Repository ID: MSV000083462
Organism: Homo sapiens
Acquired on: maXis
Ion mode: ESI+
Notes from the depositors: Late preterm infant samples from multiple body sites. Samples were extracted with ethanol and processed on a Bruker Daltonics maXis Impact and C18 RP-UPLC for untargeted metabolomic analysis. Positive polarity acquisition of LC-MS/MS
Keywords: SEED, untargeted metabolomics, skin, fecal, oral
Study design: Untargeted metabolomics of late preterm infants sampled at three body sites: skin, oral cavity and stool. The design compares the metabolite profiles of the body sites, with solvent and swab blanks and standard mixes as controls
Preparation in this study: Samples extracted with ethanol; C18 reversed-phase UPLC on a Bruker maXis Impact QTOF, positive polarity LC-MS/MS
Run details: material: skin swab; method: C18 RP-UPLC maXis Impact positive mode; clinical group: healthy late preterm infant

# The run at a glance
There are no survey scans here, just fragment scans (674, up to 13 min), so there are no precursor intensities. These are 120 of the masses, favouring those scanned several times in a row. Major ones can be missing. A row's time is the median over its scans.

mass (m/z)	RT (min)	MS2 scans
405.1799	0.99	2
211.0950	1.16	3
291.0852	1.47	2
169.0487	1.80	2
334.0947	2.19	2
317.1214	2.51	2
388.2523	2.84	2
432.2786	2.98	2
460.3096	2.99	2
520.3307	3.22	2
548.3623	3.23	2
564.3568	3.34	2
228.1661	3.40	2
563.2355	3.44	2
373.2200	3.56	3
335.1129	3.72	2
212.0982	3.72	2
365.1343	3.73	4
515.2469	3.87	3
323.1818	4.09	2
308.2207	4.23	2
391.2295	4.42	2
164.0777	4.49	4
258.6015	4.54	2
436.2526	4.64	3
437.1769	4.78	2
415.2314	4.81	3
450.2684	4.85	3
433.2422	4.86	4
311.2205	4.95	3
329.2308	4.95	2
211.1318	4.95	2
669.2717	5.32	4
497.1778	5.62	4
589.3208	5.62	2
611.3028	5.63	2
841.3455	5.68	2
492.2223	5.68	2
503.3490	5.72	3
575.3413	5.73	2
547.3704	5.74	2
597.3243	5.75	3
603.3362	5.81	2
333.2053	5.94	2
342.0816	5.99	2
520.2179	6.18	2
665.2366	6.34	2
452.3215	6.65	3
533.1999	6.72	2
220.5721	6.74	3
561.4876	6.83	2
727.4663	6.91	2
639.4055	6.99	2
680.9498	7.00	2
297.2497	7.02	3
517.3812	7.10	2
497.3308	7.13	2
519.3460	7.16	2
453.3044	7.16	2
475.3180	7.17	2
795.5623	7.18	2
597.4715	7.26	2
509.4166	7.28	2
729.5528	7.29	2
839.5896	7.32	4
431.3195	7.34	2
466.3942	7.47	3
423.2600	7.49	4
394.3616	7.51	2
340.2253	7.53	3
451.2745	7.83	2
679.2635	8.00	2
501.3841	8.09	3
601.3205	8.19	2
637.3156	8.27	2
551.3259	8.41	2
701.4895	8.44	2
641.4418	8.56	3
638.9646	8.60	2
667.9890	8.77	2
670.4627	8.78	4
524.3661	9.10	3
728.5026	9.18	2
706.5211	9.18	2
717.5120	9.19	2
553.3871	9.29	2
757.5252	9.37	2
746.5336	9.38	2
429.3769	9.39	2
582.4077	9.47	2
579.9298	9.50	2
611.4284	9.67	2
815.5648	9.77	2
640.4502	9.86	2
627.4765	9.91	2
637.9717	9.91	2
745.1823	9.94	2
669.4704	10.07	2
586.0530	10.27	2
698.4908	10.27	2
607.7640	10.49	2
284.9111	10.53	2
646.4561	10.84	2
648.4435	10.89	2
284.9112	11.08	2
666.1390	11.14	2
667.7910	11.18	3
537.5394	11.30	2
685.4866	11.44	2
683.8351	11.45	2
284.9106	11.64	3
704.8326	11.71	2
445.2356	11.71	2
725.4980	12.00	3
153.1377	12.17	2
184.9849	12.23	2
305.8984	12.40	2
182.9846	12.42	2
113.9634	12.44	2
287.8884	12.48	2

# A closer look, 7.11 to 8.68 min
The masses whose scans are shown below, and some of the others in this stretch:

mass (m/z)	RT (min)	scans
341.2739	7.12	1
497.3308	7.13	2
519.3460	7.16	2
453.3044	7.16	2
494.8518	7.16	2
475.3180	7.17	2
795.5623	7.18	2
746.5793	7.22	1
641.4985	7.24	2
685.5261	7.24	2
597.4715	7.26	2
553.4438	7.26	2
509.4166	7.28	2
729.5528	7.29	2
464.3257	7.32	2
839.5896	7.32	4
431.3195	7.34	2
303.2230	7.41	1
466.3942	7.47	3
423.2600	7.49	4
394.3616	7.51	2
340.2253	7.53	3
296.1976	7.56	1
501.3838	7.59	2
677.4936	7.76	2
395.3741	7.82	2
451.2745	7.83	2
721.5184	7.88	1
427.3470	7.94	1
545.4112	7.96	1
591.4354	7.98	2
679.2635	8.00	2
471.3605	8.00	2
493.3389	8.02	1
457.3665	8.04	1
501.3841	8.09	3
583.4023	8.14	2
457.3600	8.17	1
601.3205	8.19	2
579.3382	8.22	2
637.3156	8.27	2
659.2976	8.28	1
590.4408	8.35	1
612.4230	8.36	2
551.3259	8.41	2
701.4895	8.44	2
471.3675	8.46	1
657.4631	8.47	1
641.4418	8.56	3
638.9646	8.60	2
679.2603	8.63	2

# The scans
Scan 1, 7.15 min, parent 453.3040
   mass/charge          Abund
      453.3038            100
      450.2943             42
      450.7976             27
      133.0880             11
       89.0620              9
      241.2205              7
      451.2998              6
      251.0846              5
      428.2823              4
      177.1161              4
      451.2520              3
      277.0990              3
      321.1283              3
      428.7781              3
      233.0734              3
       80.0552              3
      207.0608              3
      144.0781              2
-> Best ion formula, uncertain: C22H45O9+. The call may need more than this one scan.

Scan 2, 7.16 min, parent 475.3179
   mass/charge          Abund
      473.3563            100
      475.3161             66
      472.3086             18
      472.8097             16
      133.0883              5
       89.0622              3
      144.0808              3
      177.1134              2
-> Best ion formula, uncertain: C27H43N2O5+. The call may need more than this one scan. Much of the strong signal is not assigned to this ion.

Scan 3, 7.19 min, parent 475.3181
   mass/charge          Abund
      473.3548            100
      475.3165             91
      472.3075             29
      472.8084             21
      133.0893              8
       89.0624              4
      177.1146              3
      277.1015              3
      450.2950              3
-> Best ion formula, uncertain: C27H43N2O5+. The call may need more than this one scan. Much of the strong signal is not assigned to this ion.

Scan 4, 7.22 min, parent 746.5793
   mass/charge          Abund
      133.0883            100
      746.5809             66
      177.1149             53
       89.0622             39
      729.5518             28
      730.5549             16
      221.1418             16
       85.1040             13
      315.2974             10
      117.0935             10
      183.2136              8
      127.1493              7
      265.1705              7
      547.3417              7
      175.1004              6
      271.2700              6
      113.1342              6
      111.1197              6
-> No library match. Formula: undetermined. Neutral losses: NH3 to 729.5518. Small ions: 127.1493 C9H19+, 113.1342 C8H17+.

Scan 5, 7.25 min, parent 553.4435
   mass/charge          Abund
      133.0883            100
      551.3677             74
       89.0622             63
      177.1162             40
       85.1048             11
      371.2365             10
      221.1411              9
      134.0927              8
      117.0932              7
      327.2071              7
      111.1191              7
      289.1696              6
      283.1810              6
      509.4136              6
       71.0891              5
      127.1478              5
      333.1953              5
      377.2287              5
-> Best ion formula, uncertain: C28H61N2O8+. This ion alone may not settle the call. (p = 0.90).
Fragment ions: 509.4136 = C26H57N2O7+ (loss of C2H4O) | 371.2365 = C15H35N2O8+ | 127.1478 = C9H19+

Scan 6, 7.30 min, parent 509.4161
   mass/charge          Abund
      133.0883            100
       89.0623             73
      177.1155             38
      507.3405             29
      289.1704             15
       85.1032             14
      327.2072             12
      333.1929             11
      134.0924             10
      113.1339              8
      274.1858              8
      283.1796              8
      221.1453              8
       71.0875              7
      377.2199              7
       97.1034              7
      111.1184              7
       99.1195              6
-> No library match. Formula: undetermined. Small ions: 113.1339 C8H17+, 111.1184 C8H15+, 85.1032 C6H13+, 71.0875 C5H11+.

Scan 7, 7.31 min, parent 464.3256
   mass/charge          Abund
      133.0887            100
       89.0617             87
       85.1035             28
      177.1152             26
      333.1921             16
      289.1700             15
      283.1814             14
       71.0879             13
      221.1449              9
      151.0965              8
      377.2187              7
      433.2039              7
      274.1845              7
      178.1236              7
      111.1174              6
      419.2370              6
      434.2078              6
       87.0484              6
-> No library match. Formula: undetermined. Small ions: 111.1174 C8H15+, 89.0617 C4H9O2+.

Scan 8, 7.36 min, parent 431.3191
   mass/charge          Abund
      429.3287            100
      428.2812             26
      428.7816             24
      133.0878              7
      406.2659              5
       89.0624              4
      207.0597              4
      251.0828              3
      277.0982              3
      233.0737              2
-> Best ion formula, uncertain: C25H44NaO4+. This ion alone may not settle the call. Much of the strong signal is not assigned to this ion.

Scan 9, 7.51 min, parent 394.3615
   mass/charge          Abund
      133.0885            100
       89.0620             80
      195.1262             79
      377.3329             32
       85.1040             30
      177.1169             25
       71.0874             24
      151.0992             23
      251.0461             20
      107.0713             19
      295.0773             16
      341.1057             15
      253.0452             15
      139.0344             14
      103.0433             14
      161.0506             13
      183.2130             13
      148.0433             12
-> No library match. Formula: undetermined. Neutral losses: NH3 to 377.3329. Small ions: 71.0874 C5H11+.

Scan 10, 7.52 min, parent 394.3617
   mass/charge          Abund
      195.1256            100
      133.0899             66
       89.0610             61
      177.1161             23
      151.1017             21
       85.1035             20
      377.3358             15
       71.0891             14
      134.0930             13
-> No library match. Formula: undetermined. Neutral losses: NH3 to 377.3358. Small ions: 89.0610 C4H9O2+.

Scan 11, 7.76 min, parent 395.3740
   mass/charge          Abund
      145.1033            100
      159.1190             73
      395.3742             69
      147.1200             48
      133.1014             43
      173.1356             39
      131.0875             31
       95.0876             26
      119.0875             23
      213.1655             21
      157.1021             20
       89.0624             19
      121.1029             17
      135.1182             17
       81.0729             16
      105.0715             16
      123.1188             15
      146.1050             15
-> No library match. Formula: undetermined. Small ions: 135.1182 C10H15+, 123.1188 C9H15+, 121.1029 C9H13+, 95.0876 C7H11+.

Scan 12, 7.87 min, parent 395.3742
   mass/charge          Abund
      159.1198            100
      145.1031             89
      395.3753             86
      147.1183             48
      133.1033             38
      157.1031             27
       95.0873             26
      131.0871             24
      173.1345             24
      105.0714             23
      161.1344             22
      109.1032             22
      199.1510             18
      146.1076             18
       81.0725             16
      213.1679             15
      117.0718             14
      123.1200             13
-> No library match. Formula: undetermined. Small ions: 109.1032 C8H13+, 95.0873 C7H11+.

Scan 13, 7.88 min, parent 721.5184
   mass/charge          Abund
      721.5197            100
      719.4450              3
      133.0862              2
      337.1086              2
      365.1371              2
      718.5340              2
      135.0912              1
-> Best ion formula, uncertain: C40H74NaO9+. This ion alone may not settle the call.

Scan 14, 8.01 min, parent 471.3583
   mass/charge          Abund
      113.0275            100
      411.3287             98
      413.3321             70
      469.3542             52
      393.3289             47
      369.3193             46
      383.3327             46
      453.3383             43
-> Best ion formula, uncertain: C29H47N2O3+. This scan alone may not settle the call. (p = 0.81).
Fragment ions: 411.3287 = C28H43O2+ (loss of CH4N2O) | 393.3289 = C27H41N2+ (loss of C2H6O3) | 383.3327 = C27H43O+ (loss of C2H4N2O2) | 369.3193 = C26H41O+

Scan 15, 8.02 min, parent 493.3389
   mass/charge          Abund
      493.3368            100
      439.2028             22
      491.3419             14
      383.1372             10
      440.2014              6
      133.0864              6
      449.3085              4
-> Best ion formula, uncertain: C29H46N2NaO3+. This ion alone may not settle the call.

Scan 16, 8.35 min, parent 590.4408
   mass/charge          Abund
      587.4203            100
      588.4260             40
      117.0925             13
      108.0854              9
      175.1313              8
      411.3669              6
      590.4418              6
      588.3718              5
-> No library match. Tentative formulas, best first: C35H60NO6+ 0.23.

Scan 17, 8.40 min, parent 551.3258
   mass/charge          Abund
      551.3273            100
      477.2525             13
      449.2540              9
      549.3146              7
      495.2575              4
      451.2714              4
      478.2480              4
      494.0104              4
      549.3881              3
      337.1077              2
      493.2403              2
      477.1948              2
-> Best ion formula, uncertain: C33H44FN2O4+. This scan alone may not settle the call. (p = 0.72).
Fragment ions: 551.3273 = C33H44FN2O4+ precursor | 477.2525 = C29H34FN2O3+ (loss of C4H10O) | 449.2540 = C29H34FO3+
Structure candidates for C33H43FN2O4 [M+H]+, most likely first: Cc1nc2c(cc(C3CCC(C)(C)CC3)n2C)c(-c2cc(F)c3c(c2C)CCCO3)c1C(OC(C)(C)C)C(=O)O: 27% | other: 73%

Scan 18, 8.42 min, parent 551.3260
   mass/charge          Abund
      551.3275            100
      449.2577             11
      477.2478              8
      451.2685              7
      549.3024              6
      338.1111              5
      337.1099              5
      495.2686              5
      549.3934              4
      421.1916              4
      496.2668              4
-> Best ion formula, uncertain: C33H44FN2O4+. This scan alone may not settle the call. (p = 0.72).
Fragment ions: 551.3275 = C33H44FN2O4+ precursor | 495.2686 = C29H36FN2O4+ (loss of C4H8) | 477.2478 = C30H34FO4+ (loss of C3H10N2) | 421.1916 = C25H26FN2O3+
Structure candidates for C33H43FN2O4 [M+H]+, most likely first: Cc1nc2c(cc(C3CCC(C)(C)CC3)n2C)c(-c2cc(F)c3c(c2C)CCCO3)c1C(OC(C)(C)C)C(=O)O: 27% | other: 73%

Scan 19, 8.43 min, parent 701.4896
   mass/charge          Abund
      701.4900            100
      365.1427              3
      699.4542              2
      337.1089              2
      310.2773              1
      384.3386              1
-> Best ion formula, uncertain: C36H70NaO11+. This scan alone may not settle the call.

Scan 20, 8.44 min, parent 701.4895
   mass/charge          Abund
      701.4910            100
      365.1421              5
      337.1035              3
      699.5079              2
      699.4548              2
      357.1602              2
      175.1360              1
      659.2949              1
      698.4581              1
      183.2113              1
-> Best ion formula, uncertain: C36H70NaO11+. This scan alone may not settle the call.

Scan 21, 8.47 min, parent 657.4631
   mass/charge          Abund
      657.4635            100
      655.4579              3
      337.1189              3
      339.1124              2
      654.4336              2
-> Best ion formula, uncertain: C34H66NaO10+. This scan alone may not settle the call.

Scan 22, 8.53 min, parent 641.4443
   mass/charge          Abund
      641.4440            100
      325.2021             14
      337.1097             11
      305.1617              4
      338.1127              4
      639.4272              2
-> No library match. Tentative formulas, best first: C39H61O7+ 0.12.

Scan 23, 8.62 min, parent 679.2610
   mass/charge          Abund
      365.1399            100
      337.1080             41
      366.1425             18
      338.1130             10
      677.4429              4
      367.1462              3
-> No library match. Tentative formulas, best first: C33H43O15+ 0.36.

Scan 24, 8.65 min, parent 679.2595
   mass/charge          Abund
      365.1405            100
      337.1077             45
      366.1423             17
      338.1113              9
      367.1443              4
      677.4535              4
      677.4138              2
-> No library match. Tentative formulas, best first: C31H44NaO15+ 0.10.

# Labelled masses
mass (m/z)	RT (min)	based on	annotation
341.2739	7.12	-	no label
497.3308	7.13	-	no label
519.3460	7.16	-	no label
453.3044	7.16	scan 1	tentatively C22H45O9+
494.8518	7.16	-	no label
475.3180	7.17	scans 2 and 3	tentatively C27H43N2O5+ (the spectrum may be mixed)
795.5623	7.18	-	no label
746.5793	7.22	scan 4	no label
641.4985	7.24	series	likely a PEG-type polymer or detergent, one of a series with steps of C2H4O
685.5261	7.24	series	likely a PEG-type polymer or detergent, one of a series with steps of C2H4O
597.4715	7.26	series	likely a PEG-type polymer or detergent, one of a series with steps of C2H4O
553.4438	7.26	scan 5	tentatively C28H61N2O8+
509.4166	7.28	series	likely a PEG-type polymer or detergent, one of a series with steps of C2H4O
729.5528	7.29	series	likely a PEG-type polymer or detergent, one of a series with steps of C2H4O
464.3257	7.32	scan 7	no label
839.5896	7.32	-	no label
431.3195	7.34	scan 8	tentatively C25H44NaO4+ (the spectrum may be mixed)
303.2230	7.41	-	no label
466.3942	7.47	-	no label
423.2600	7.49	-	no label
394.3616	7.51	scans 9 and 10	no label
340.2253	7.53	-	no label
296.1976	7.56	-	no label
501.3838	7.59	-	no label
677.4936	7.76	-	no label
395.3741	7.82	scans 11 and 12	no label
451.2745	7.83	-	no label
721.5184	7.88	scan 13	tentatively C40H74NaO9+
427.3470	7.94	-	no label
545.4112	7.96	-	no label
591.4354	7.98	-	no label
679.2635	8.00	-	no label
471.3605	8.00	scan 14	tentatively C29H47N2O3+
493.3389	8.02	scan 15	tentatively C29H46N2NaO3+
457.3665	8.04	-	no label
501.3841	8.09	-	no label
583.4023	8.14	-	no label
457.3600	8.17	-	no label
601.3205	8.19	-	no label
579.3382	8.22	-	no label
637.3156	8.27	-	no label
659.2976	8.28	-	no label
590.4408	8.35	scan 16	no label
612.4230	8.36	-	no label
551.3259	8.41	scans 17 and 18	tentatively C33H44FN2O4+
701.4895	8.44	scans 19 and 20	tentatively C36H70NaO11+
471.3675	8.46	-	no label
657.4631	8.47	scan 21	tentatively C34H66NaO10+
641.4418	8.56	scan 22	no label
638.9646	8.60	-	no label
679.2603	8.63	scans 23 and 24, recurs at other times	no label (perhaps background, or a peak's tail)